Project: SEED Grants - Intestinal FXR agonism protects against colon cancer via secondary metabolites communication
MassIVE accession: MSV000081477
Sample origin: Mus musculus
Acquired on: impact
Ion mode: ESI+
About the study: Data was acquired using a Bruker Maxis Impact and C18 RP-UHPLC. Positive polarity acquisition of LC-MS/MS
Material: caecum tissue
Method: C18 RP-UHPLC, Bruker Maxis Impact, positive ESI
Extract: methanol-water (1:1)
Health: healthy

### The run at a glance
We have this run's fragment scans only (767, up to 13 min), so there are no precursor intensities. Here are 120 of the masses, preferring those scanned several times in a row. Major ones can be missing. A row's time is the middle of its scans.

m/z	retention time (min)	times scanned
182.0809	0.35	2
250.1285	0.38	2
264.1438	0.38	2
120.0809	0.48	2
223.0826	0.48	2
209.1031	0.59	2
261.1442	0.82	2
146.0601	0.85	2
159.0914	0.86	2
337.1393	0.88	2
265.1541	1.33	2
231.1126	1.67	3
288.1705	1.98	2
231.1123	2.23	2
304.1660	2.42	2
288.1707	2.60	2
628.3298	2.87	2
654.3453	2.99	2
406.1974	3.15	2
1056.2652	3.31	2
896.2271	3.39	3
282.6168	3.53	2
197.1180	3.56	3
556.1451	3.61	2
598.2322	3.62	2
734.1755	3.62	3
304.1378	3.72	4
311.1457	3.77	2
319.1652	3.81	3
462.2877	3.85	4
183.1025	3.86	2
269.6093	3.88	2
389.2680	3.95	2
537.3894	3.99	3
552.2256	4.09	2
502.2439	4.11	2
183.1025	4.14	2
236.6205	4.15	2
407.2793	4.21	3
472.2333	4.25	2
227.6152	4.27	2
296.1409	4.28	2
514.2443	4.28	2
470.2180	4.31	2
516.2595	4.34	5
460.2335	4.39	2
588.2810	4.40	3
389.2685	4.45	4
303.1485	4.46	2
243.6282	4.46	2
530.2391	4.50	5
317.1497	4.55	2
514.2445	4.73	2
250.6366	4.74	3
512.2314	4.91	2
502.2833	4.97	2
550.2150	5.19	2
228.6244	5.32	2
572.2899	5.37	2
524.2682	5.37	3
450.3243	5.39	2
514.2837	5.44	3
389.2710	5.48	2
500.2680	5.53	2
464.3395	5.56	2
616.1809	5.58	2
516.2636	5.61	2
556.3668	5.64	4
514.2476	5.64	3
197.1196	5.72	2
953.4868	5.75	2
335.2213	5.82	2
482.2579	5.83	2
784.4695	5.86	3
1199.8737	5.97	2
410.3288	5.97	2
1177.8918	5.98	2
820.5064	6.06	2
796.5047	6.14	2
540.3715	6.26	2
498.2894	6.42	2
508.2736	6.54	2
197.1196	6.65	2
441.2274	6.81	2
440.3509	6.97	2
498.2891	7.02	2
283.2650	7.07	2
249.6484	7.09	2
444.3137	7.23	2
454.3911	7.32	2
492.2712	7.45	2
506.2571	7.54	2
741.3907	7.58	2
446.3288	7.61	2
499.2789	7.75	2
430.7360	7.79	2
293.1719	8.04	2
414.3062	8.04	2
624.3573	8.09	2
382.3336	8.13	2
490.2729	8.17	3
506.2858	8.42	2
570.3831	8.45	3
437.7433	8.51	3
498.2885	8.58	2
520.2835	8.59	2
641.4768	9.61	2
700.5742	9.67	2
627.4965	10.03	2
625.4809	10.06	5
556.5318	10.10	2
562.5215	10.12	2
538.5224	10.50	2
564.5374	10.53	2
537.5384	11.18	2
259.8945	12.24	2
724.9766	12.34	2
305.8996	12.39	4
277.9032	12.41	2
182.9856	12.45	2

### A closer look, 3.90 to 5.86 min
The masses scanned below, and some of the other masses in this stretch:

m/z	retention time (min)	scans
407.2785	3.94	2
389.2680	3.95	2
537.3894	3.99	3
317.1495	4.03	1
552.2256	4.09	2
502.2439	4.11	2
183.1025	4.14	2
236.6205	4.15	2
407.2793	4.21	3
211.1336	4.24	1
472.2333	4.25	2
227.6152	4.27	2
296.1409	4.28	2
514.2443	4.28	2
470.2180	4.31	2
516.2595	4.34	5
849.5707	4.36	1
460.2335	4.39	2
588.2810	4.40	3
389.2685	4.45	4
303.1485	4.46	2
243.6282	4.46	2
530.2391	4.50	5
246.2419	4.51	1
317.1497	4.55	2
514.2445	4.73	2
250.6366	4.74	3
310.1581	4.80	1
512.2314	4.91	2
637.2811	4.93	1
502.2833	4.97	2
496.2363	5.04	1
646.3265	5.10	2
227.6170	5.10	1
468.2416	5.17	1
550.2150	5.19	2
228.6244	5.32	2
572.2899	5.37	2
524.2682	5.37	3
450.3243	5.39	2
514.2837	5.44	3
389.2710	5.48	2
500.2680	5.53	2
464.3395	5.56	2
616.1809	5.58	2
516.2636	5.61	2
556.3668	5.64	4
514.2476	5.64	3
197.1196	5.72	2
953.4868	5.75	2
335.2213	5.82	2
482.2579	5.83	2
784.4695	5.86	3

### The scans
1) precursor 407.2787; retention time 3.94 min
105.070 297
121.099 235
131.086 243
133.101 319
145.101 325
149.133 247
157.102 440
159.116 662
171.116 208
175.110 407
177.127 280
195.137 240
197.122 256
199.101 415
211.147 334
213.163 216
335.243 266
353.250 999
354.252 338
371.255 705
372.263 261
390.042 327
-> Ion formula probably C24H39O5+.

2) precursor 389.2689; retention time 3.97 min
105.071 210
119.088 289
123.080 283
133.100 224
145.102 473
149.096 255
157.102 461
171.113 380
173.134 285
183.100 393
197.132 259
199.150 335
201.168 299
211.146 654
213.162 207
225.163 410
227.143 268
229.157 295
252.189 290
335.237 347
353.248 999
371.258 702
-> Tentatively 2b-Hydroxycholate, CC(CCC(=O)O)C1CCC2C3C(O)CC4CC(O)C(O)CC4(C)C3CC(O)C12C or a related isomer (C24H40O6, [M+H-2H2O]+). Likely class: Steroids and steroid derivatives.
Peak assignments: 105.071 = C8H9+ | 123.080 = C8H11O+ | 145.102 = C11H13+ | 149.096 = C10H13O+ | 157.102 = C12H13+ | 173.134 = C13H17+ | 197.132 = C15H17+ | 199.150 = C15H19+ | 225.163 = C17H21+ | 227.143 = C16H19O+ | 335.237 = C24H31O+ | 353.248 = C24H33O2+ | 371.258 = C24H35O3+

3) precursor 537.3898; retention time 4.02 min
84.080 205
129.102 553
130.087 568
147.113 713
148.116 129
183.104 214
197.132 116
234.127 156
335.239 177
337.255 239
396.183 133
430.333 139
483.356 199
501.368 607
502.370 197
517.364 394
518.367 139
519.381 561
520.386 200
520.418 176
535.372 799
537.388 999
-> Likely formula C30H52N2O6 ([M+H]+, ion C30H53N2O6+). Likely class: Steroids and steroid derivatives.
Peak assignments: 84.080 = C5H10N+ | 129.102 = C6H13N2O+ | 130.087 = C6H12NO2+ | 147.113 = C6H15N2O2+ | 234.127 = C17H16N+ | 430.333 = C27H44NO3+ | 501.368 = C30H49N2O4+ | 519.381 = C30H51N2O5+ | 537.388 = C30H53N2O6+ (precursor)

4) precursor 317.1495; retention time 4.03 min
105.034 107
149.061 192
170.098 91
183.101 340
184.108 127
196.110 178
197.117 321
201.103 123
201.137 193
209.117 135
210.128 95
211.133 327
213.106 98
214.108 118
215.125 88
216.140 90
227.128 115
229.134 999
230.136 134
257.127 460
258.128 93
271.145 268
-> Likely formula C17H20N2O4 ([M+H]+, ion C17H21N2O4+). A better scan would help confirm this.
Peak assignments: 105.034 = C7H5O+ | 149.061 = C9H9O2+ | 170.098 = C12H12N+ | 183.101 = C10H15O3+ | 197.117 = C11H17O3+ | 201.103 = C12H13N2O+ | 209.117 = C12H17O3+ | 210.128 = C15H16N+ | 214.108 = C10H16NO4+ | 216.140 = C14H18NO+ | 229.134 = C14H17N2O+ | 271.145 = C16H19N2O2+

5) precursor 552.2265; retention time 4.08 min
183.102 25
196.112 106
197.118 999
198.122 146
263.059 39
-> Ion formula probably C23H38NO14+. A better scan would help confirm this.
Peak assignments: 196.112 = C14H14N+ | 197.118 = C11H17O3+

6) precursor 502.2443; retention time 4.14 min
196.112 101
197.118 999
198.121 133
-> Ion formula probably C27H36NO8+. A better scan would help confirm this.
Peak assignments: 196.112 = C14H14N+ | 197.118 = C11H17O3+

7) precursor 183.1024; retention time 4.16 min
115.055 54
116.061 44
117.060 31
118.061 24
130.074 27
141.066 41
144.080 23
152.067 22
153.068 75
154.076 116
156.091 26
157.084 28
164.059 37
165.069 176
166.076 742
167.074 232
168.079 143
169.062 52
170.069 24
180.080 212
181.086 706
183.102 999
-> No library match. Formula: undetermined. Mass differences fit NH3 to 166.076.

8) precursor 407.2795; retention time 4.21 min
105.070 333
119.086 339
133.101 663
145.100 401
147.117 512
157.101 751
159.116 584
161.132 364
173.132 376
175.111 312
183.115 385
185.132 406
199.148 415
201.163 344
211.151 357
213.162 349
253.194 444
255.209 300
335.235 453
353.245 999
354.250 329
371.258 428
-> Likely formula C24H38O5 ([M+H]+, ion C24H39O5+). Likely class: Steroids and steroid derivatives.
Peak assignments: 105.070 = C8H9+ | 119.086 = C9H11+ | 133.101 = C10H13+ | 147.117 = C11H15+ | 157.101 = C12H13+ | 159.116 = C12H15+ | 161.132 = C12H17+ | 173.132 = C13H17+ | 175.111 = C12H15O+ | 185.132 = C14H17+ | 199.148 = C15H19+ | 201.163 = C15H21+ | 371.258 = C24H35O3+

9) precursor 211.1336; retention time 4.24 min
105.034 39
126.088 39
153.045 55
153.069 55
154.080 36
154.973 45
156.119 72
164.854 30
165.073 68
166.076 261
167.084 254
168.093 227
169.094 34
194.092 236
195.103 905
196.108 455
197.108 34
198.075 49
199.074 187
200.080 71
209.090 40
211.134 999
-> Ion formula probably C12H19O3+. Possibly formed in the source.

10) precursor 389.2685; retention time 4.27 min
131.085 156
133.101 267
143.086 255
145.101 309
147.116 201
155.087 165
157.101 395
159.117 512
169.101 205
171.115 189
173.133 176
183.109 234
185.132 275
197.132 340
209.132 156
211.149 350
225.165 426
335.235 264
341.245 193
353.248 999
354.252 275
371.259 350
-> The ion is C24H37O4+. Likely class: Steroids and steroid derivatives. A better scan would help confirm this.
Peak assignments: 131.085 = C10H11+ | 133.101 = C10H13+ | 143.086 = C11H11+ | 145.101 = C11H13+ | 147.116 = C11H15+ | 155.087 = C12H11+ | 157.101 = C12H13+ | 159.117 = C12H15+ | 169.101 = C13H13+ | 173.133 = C13H17+ | 185.132 = C14H17+ | 197.132 = C15H17+ | 209.132 = C16H17+ | 211.149 = C16H19+ | 225.165 = C17H21+ | 353.248 = C24H33O2+ | 371.259 = C24H35O3+

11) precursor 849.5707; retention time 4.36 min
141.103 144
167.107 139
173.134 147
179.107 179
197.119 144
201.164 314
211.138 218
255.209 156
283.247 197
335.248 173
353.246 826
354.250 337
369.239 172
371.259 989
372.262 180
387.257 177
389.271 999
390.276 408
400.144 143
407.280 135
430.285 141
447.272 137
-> The ion is C48H81O12+. A better scan would help confirm this.
Peak assignments: 167.107 = C10H15O2+ | 173.134 = C13H17+ | 179.107 = C11H15O2+ | 197.119 = C11H17O3+ | 201.164 = C15H21+ | 353.246 = C24H33O2+ | 371.259 = C24H35O3+ | 387.257 = C24H35O4+ | 389.271 = C24H37O4+ | 407.280 = C24H39O5+ | 447.272 = C33H35O+

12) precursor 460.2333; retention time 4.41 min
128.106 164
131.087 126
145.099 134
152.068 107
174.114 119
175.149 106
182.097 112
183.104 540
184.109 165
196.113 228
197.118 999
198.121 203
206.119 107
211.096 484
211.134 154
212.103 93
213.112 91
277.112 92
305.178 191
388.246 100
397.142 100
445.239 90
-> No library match. Formula: undetermined. By mass alone: 131.087 C10H11+.

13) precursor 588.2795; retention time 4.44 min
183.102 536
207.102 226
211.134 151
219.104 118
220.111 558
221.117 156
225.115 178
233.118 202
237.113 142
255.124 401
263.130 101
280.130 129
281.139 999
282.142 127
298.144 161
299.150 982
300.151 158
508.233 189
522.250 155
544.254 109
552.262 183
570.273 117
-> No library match. Formula candidates: C24H47NO13P+ 0.12.

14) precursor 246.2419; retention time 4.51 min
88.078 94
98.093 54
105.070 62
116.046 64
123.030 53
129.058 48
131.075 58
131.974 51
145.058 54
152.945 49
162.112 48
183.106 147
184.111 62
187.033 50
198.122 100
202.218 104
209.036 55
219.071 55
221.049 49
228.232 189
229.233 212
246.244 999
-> The ion is C14H32NO2+. A better scan would help confirm this.

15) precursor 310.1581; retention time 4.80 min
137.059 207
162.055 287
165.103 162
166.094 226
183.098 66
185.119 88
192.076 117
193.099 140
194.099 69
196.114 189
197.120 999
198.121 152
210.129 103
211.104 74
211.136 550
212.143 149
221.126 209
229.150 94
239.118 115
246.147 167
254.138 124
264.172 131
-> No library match. Formula candidates: C18H20N3O2+ 0.10.

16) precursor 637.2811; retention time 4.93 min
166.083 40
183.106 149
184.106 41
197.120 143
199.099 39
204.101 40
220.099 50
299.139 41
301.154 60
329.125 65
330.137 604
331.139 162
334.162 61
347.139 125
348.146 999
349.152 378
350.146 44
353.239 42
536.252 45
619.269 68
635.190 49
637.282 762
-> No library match. Formula candidates: C34H41N2O10+ 0.28.

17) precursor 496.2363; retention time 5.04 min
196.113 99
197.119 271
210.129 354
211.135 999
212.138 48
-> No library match. Formula candidates: C28H34NO7+ 0.55. The first would be C28H33NO7 as [M+H]+. If C28H34NO7+: fragment formulas: 211.135 C12H19O3+, 210.129 C15H16N+, 197.119 C11H17O3+, 196.113 C14H14N+.

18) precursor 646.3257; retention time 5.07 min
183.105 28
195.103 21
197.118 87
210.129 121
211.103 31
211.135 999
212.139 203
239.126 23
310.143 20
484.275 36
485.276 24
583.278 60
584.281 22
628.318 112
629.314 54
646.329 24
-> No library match. Formula: undetermined. Mass differences fit H2O to 628.318.

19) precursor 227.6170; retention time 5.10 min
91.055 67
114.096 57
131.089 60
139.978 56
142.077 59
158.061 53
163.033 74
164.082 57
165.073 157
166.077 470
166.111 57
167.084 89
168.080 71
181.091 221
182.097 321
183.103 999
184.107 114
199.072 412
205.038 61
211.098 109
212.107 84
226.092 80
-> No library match. Formula: undetermined.

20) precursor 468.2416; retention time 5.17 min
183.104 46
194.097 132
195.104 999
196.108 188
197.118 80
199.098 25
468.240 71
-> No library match. Formula candidates: C22H39NNaO6S+ 0.10.

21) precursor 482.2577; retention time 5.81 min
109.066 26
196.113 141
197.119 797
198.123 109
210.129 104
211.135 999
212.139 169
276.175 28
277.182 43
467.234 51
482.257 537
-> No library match. Formula: undetermined.

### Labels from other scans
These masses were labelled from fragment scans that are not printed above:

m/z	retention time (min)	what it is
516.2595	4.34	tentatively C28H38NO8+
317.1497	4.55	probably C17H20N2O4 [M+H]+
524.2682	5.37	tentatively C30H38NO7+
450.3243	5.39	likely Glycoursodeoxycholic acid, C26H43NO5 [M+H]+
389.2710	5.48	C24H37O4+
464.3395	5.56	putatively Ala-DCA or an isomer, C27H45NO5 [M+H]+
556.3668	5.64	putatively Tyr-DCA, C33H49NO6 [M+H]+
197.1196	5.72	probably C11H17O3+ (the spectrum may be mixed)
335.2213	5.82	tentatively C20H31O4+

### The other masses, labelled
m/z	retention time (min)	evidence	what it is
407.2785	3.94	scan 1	tentatively C24H39O5+
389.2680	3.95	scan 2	tentatively 2b-Hydroxycholate or an isomer, C24H40O6 [M+H-2H2O]+
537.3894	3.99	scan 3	probably C30H52N2O6 [M+H]+
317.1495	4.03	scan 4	probably C17H20N2O4 [M+H]+
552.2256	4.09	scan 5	tentatively C23H38NO14+
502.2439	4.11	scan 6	tentatively C27H36NO8+
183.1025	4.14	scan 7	unlabelled
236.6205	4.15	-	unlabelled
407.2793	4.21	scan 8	probably C24H38O5 [M+H]+
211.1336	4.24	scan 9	tentatively C12H19O3+
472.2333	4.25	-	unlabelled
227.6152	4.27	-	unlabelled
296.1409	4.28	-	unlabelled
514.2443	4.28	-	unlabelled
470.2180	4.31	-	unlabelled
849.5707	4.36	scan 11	probably C48H81O12+
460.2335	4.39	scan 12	unlabelled
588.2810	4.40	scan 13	unlabelled
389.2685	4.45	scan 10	probably C24H37O4+
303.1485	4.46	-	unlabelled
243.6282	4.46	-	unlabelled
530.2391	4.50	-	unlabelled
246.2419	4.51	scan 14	probably C14H32NO2+
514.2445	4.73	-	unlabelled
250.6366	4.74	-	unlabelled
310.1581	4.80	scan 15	unlabelled
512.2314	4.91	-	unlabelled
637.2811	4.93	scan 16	unlabelled
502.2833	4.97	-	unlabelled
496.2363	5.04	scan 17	unlabelled
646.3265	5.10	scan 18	unlabelled
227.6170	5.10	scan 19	unlabelled
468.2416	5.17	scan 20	unlabelled
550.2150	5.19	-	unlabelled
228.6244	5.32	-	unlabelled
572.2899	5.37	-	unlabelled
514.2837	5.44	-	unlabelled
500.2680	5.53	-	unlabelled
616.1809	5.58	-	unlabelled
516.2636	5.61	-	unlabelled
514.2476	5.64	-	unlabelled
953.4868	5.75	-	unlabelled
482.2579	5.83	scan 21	unlabelled
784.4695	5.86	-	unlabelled